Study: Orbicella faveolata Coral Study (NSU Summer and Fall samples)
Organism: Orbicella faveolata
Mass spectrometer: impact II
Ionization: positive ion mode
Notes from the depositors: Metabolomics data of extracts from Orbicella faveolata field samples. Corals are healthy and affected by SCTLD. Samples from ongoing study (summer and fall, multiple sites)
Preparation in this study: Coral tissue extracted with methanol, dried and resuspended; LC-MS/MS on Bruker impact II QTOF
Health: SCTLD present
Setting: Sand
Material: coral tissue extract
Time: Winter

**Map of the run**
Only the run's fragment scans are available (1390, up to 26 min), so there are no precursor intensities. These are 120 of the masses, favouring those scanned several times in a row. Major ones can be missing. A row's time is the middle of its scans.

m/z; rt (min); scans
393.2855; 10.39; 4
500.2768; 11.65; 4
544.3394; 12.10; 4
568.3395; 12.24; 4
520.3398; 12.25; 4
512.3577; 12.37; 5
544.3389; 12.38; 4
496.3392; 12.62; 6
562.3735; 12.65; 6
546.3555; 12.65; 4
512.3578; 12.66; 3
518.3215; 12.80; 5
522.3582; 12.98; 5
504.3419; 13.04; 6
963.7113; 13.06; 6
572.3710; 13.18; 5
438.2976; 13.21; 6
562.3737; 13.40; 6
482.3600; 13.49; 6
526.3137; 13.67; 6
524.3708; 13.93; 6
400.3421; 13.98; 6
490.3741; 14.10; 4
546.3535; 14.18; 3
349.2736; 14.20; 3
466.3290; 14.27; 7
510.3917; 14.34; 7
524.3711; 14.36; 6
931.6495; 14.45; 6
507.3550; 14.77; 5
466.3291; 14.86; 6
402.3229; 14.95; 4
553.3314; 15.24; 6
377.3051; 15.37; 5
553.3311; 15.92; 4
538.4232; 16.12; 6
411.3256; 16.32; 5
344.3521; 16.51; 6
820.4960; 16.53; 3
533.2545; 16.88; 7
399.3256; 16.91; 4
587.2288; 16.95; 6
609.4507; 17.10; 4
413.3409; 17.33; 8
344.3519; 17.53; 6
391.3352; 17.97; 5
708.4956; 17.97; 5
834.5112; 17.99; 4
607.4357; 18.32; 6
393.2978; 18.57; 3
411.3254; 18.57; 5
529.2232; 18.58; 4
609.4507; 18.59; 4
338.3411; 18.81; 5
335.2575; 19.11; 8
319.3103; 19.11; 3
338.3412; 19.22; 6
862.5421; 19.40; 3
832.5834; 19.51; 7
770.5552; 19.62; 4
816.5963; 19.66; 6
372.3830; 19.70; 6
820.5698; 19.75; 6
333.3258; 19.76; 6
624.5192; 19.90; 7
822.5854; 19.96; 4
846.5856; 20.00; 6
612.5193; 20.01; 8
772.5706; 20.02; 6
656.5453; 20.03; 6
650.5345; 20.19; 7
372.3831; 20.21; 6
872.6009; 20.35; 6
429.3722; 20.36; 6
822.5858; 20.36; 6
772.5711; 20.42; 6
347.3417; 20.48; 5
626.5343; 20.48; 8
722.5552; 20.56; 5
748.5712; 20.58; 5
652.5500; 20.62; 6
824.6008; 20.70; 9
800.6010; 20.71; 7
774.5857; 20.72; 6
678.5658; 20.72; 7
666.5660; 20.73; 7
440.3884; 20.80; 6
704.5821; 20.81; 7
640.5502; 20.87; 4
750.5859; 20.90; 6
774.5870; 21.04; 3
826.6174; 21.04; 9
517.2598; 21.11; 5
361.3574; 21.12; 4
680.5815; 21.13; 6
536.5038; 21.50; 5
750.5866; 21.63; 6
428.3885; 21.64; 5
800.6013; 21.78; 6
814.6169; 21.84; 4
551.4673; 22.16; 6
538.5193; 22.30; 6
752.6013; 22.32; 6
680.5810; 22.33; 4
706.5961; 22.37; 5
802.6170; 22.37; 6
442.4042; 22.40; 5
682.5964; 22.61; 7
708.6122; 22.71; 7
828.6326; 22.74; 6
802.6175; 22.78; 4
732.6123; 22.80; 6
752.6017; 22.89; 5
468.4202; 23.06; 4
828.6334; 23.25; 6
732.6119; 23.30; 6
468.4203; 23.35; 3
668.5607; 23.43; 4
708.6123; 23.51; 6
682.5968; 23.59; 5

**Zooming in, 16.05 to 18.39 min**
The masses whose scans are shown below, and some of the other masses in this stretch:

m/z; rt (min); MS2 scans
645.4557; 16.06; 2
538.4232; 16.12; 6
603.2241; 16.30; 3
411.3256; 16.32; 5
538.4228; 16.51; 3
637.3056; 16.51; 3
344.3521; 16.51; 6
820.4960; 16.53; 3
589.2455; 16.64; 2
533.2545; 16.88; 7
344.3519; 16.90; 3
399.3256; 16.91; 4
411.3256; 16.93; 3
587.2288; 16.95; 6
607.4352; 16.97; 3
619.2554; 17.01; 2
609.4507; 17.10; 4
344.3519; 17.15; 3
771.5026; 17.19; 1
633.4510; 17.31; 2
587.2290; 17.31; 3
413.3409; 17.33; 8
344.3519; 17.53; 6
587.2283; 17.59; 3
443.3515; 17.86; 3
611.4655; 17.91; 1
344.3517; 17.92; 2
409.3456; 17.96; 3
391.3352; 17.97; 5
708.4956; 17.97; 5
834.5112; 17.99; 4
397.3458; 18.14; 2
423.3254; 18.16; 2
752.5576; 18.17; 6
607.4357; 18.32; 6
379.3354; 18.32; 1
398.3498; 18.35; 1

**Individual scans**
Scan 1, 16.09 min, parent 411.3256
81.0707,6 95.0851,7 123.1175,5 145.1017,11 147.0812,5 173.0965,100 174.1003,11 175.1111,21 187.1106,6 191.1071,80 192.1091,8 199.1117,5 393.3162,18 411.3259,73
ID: The ion is C28H43O2+. Likely class: Steroids and steroid derivatives.
Assigned peaks: 81.0707 C6H9+; 95.0851 C7H11+; 123.1175 C9H15+; 145.1017 C11H13+; 147.0812 C10H11O+; 173.0965 C12H13O+; 175.1111 C12H15O+; 191.1071 C12H15O2+; 199.1117 C14H15O+; 393.3162 C28H41O+ loss of H2O; 411.3259 precursor

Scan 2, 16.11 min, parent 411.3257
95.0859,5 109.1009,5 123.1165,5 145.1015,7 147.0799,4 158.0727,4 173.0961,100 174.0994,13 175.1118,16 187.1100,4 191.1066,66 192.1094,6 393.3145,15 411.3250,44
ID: C28H43O2+; most likely C28H42O2 as [M+H]+. No structure assigned. Likely class: Steroids and steroid derivatives.
Assigned peaks: 95.0859 C7H11+; 109.1009 C8H13+; 123.1165 C9H15+; 145.1015 C11H13+; 147.0799 C10H11O+; 173.0961 C12H13O+; 175.1118 C12H15O+; 191.1066 C12H15O2+; 393.3145 C28H41O+ loss of H2O; 411.3250 precursor
Chance of each structure: C=C(CCC(C)C1CCC2C3=C(CCC21C)C1(C)CCC(O)CC1=CC3=O)C(C)C as [M+H]+ (in silico) (0.18); Ergosterol peroxide, CC(C)C(C)C=CC(C)C1CCC2C1(C)CCC1C23C=CC2(CC(O)CCC12C)OO3 as [M+H-H2O]+ (0.13); none of these (0.69)

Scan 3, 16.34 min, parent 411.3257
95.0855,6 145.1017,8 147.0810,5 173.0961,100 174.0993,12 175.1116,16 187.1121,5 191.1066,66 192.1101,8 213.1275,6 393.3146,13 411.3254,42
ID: C28H43O2+; most likely C28H42O2 as [M+H]+. No structure assigned. Likely class: Steroids and steroid derivatives.
Assigned peaks: 95.0855 C7H11+; 145.1017 C11H13+; 147.0810 C10H11O+; 173.0961 C12H13O+; 175.1116 C12H15O+; 187.1121 C13H15O+; 191.1066 C12H15O2+; 213.1275 C15H17O+; 393.3146 C28H41O+ loss of H2O; 411.3254 precursor
Chance of each structure: C=C(CCC(C)C1CCC2C3=C(CCC21C)C1(C)CCC(O)CC1=CC3=O)C(C)C as [M+H]+ (in silico) (0.18); Ergosterol peroxide, CC(C)C(C)C=CC(C)C1CCC2C1(C)CCC1C23C=CC2(CC(O)CCC12C)OO3 as [M+H-H2O]+ (0.13); none of these (0.69)

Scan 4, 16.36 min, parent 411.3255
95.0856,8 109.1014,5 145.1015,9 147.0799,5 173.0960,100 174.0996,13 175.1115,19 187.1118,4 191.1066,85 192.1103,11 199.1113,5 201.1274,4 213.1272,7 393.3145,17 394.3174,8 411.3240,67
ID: The ion is C28H43O2+. Likely class: Steroids and steroid derivatives.
Assigned peaks: 95.0856 C7H11+; 109.1014 C8H13+; 145.1015 C11H13+; 147.0799 C10H11O+; 173.0960 C12H13O+; 175.1115 C12H15O+; 187.1118 C13H15O+; 191.1066 C12H15O2+; 199.1113 C14H15O+; 201.1274 C14H17O+; 213.1272 C15H17O+; 393.3145 C28H41O+ loss of H2O; 411.3240 precursor

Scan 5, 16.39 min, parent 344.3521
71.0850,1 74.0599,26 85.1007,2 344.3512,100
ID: C21H46NO2+; most likely C21H45NO2 as [M+H]+. No structure assigned.
Assigned peaks: 71.0850 C5H11+; 74.0599 C3H8NO+; 85.1007 C6H13+; 344.3512 precursor
Chance of each structure for C21H45NO2 [M+H]+: 1-amino-3-octadecoxypropan-2-ol, CCCCCCCCCCCCCCCCCCOCC(O)CN (0.11); 2-amino-3-octadecoxypropan-1-ol, CCCCCCCCCCCCCCCCCCOCC(N)CO (0.04); none of these (0.85)

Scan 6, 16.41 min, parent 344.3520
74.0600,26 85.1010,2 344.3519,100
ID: C21H46NO2+; most likely C21H45NO2 as [M+H]+. No structure assigned.
Assigned peaks: 74.0600 C3H8NO+; 85.1010 C6H13+; 344.3519 precursor
Chance of each structure for C21H45NO2 [M+H]+: 1-amino-3-octadecoxypropan-2-ol, CCCCCCCCCCCCCCCCCCOCC(O)CN (0.11); 2-amino-3-octadecoxypropan-1-ol, CCCCCCCCCCCCCCCCCCOCC(N)CO (0.04); none of these (0.85)

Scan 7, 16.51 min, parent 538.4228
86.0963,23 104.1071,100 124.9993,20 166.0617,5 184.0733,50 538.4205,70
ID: Tentative: LPC O-20:0 (C28H60NO6P, [M+H]+). Compound class: ether lysophosphatidylcholine.
Assigned peaks: 86.0963 C5H12N+; 104.1071 C5H14NO+; 124.9993 C2H6O4P+; 184.0733 C5H15NO4P+; 538.4205 precursor

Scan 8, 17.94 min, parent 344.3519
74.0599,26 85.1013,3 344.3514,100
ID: C21H46NO2+; most likely C21H45NO2 as [M+H]+. No structure assigned.
Assigned peaks: 74.0599 C3H8NO+; 85.1013 C6H13+; 344.3514 precursor
Chance of each structure for C21H45NO2 [M+H]+: 1-amino-3-octadecoxypropan-2-ol, CCCCCCCCCCCCCCCCCCOCC(O)CN (0.11); 2-amino-3-octadecoxypropan-1-ol, CCCCCCCCCCCCCCCCCCOCC(N)CO (0.04); none of these (0.85)

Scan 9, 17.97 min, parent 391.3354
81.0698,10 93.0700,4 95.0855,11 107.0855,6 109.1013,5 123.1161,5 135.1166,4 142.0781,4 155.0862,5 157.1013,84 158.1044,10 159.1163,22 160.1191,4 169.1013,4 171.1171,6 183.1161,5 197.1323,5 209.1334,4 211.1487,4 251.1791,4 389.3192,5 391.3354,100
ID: Ion formula probably C29H43+. This ion alone may not settle the call.
Assigned peaks: 81.0698 C6H9+; 93.0700 C7H9+; 95.0855 C7H11+; 107.0855 C8H11+; 109.1013 C8H13+; 123.1161 C9H15+; 135.1166 C10H15+; 155.0862 C12H11+; 157.1013 C12H13+; 159.1163 C12H15+; 169.1013 C13H13+; 171.1171 C13H15+; 183.1161 C14H15+; 197.1323 C15H17+; 209.1334 C16H17+; 211.1487 C16H19+; 251.1791 C19H23+; 391.3354 precursor

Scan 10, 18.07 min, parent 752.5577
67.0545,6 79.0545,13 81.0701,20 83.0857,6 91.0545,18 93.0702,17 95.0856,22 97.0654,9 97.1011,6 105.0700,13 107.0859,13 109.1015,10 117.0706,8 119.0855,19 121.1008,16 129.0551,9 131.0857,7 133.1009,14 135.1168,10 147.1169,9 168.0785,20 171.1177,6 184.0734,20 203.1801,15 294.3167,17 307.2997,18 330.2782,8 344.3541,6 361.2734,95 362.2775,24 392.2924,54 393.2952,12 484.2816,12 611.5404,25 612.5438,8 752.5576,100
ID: The ion is C43H79NO7P+. Likely class: Glycerophospholipids.
Assigned peaks: 67.0545 C5H7+; 79.0545 C6H7+; 81.0701 C6H9+; 83.0857 C6H11+; 91.0545 C7H7+; 93.0702 C7H9+; 95.0856 C7H11+; 97.0654 C6H9O+; 97.1011 C7H13+; 105.0700 C8H9+; 107.0859 C8H11+; 109.1015 C8H13+; 117.0706 C9H9+; 119.0855 C9H11+; 121.1008 C9H13+; 129.0551 C6H9O3+; 131.0857 C10H11+; 133.1009 C10H13+; 135.1168 C10H15+; 147.1169 C11H15+; 168.0785 C5H15NO3P+; 171.1177 C13H15+; 184.0734 C5H15NO4P+; 203.1801 C15H23+; 294.3167 C20H40N+; 307.2997 C21H39O+; 344.3541 C21H46NO2+; 361.2734 C23H37O3+; 392.2924 C20H43NO4P+; 484.2816 C25H43NO6P+; 611.5404 C41H71O3+; 752.5576 precursor

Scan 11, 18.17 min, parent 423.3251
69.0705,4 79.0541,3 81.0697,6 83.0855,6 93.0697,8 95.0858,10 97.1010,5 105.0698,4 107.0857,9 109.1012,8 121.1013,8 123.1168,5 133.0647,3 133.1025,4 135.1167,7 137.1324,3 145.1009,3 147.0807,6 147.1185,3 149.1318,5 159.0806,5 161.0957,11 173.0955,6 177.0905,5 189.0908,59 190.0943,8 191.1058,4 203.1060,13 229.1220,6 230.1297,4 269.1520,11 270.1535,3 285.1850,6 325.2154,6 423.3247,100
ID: C29H43O2+; most likely C29H42O2 as [M+H]+. No structure assigned. Likely class: Steroids and steroid derivatives.
Assigned peaks: 69.0705 C5H9+; 79.0541 C6H7+; 81.0697 C6H9+; 83.0855 C6H11+; 93.0697 C7H9+; 95.0858 C7H11+; 97.1010 C7H13+; 105.0698 C8H9+; 107.0857 C8H11+; 109.1012 C8H13+; 121.1013 C9H13+; 123.1168 C9H15+; 133.0647 C9H9O+; 135.1167 C10H15+; 137.1324 C10H17+; 145.1009 C11H13+; 147.0807 C10H11O+; 149.1318 C11H17+; 159.0806 C11H11O+; 161.0957 C11H13O+; 173.0955 C12H13O+; 177.0905 C11H13O2+; 189.0908 C12H13O2+; 203.1060 C13H15O2+; 229.1220 C15H17O2+; 285.1850 C19H25O2+; 423.3247 precursor

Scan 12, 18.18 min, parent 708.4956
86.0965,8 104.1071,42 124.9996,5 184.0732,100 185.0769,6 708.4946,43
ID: Lipid: PC O-32:6 (C40H70NO7P, [M+H]+). Sum composition; the individual chains are not resolved.
Assigned peaks: 86.0965 C5H12N+; 104.1071 C5H14NO+; 124.9996 C2H6O4P+; 184.0732 C5H15NO4P+; 708.4946 precursor

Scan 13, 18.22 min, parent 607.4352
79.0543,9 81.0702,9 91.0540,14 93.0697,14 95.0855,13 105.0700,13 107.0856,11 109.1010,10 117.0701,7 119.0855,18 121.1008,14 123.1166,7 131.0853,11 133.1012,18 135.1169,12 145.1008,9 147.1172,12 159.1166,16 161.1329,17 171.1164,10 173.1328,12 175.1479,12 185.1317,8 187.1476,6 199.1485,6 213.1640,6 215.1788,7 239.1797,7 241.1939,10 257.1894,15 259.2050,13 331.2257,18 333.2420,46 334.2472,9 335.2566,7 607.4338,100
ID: Ion formula probably C39H59O5+.
Assigned peaks: 79.0543 C6H7+; 81.0702 C6H9+; 91.0540 C7H7+; 93.0697 C7H9+; 95.0855 C7H11+; 105.0700 C8H9+; 107.0856 C8H11+; 109.1010 C8H13+; 117.0701 C9H9+; 119.0855 C9H11+; 121.1008 C9H13+; 123.1166 C9H15+; 131.0853 C10H11+; 133.1012 C10H13+; 135.1169 C10H15+; 145.1008 C11H13+; 147.1172 C11H15+; 159.1166 C12H15+; 161.1329 C12H17+; 171.1164 C13H15+; 173.1328 C13H17+; 175.1479 C13H19+; 187.1476 C14H19+; 199.1485 C15H19+; 213.1640 C16H21+; 215.1788 C16H23+; 239.1797 C18H23+; 257.1894 C18H25O+; 259.2050 C18H27O+; 333.2420 C21H33O3+; 607.4338 precursor

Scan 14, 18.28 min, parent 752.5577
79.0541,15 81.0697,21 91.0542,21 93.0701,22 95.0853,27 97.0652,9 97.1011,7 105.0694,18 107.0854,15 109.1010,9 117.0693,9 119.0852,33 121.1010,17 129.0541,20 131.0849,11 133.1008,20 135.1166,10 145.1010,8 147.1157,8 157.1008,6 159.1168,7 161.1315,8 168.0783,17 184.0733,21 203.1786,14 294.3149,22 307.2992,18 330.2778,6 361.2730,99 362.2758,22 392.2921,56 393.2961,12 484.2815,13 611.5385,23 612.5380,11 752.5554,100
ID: Level 4: C43H79NO7P+.
Assigned peaks: 79.0541 C6H7+; 81.0697 C6H9+; 91.0542 C7H7+; 93.0701 C7H9+; 95.0853 C7H11+; 97.0652 C6H9O+; 97.1011 C7H13+; 105.0694 C8H9+; 107.0854 C8H11+; 109.1010 C8H13+; 117.0693 C9H9+; 119.0852 C9H11+; 121.1010 C9H13+; 129.0541 C6H9O3+; 131.0849 C10H11+; 133.1008 C10H13+; 135.1166 C10H15+; 145.1010 C11H13+; 157.1008 C12H13+; 159.1168 C12H15+; 168.0783 C5H15NO3P+; 184.0733 C5H15NO4P+; 294.3149 C20H40N+; 307.2992 C21H39O+; 361.2730 C23H37O3+; 392.2921 C20H43NO4P+; 484.2815 C25H43NO6P+; 611.5385 C41H71O3+; 612.5380 C40H70NO3+; 752.5554 precursor

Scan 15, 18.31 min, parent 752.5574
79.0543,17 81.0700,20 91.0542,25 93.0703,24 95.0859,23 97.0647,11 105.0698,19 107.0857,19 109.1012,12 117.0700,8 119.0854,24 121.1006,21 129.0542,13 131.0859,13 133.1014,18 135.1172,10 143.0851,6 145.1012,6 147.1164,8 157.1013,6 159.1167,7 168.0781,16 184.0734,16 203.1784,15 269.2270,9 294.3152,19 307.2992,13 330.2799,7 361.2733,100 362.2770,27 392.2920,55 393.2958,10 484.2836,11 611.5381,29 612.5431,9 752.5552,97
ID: Formula only (level 4): ion C43H79NO7P+; adduct uncertain.
Assigned peaks: 79.0543 C6H7+; 81.0700 C6H9+; 91.0542 C7H7+; 93.0703 C7H9+; 95.0859 C7H11+; 97.0647 C6H9O+; 105.0698 C8H9+; 107.0857 C8H11+; 109.1012 C8H13+; 117.0700 C9H9+; 119.0854 C9H11+; 121.1006 C9H13+; 129.0542 C6H9O3+; 131.0859 C10H11+; 133.1014 C10H13+; 135.1172 C10H15+; 143.0851 C11H11+; 145.1012 C11H13+; 147.1164 C11H15+; 157.1013 C12H13+; 159.1167 C12H15+; 168.0781 C5H15NO3P+; 184.0734 C5H15NO4P+; 269.2270 C20H29+; 294.3152 C20H40N+; 307.2992 C21H39O+; 330.2799 C22H36NO+; 361.2733 C23H37O3+; 392.2920 C20H43NO4P+; 484.2836 C25H43NO6P+; 752.5552 precursor

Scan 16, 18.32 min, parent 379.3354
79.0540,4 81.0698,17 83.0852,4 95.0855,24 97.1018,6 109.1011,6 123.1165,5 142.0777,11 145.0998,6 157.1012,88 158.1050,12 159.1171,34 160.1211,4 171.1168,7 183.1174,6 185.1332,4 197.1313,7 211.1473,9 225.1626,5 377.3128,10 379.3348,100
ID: Ion formula probably C28H43+.
Assigned peaks: 79.0540 C6H7+; 81.0698 C6H9+; 83.0852 C6H11+; 95.0855 C7H11+; 97.1018 C7H13+; 109.1011 C8H13+; 123.1165 C9H15+; 142.0777 C11H10+•; 157.1012 C12H13+; 159.1171 C12H15+; 171.1168 C13H15+; 183.1174 C14H15+; 185.1332 C14H17+; 379.3348 precursor
Chance of each structure: Cc1c2c(cc3c1CCC1(C)C3CCC1C(C)CCC(C)C(C)C)CC(O)CC2 as [M+H-H2O]+ (0.07); Cc1c2c(cc3c1CCC1(C)C3CCC1C(C)CCC(C)C(C)C)CCC=C2 as [M+H]+ (0.06); none of these (0.87)

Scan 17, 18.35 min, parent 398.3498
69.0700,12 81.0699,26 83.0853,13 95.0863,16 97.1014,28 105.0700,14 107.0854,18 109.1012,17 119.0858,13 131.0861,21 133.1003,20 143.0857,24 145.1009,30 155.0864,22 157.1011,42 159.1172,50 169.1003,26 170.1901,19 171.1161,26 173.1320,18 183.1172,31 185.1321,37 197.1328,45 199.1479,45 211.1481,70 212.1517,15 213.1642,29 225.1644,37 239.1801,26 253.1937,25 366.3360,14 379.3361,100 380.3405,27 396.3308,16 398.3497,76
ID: Low-mass fragments fit 170.1901 C11H24N+, 159.1172 C12H15+, 157.1011 C12H13+, 145.1009 C11H13+, 143.0857 C11H11+, 131.0861 C10H11+, 119.0858 C9H11+, 109.1012 C8H13+, 107.0854 C8H11+, 105.0700 C8H9+, 97.1014 C7H13+, 83.0853 C6H11+, 81.0699 C6H9+, 69.0700 C5H9+.

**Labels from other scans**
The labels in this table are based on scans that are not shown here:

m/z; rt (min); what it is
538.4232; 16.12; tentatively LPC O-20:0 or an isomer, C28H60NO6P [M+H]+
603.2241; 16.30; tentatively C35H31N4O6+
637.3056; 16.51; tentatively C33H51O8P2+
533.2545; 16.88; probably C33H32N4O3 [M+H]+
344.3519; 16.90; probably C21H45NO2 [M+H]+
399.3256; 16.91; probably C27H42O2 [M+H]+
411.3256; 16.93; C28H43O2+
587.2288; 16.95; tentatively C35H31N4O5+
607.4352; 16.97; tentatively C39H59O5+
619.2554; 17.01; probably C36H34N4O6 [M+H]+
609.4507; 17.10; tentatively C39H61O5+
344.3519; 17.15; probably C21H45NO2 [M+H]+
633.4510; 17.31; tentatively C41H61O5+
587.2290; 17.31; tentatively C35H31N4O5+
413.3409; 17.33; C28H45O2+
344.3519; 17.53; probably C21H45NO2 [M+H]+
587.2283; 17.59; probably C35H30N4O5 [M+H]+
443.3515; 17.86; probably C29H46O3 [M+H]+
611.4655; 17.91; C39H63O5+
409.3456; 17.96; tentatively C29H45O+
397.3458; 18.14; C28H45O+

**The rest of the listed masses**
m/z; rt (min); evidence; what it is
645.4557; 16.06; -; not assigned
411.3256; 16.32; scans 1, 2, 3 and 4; probably C28H42O2 [M+H]+
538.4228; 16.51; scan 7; tentatively LPC O-20:0 or an isomer, C28H60NO6P [M+H]+
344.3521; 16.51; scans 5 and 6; probably C21H45NO2 [M+H]+
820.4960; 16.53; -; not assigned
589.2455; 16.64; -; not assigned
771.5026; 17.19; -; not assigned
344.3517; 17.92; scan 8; probably C21H45NO2 [M+H]+
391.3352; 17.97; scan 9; tentatively C29H43+
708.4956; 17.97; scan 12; PC O-32:6, C40H70NO7P [M+H]+
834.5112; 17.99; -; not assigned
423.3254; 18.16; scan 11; probably C29H42O2 [M+H]+
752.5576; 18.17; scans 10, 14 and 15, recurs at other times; C43H79NO7P+ (perhaps background, or a peak's tail)
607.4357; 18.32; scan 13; tentatively C39H59O5+
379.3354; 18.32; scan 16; tentatively C28H43+
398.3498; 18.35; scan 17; not assigned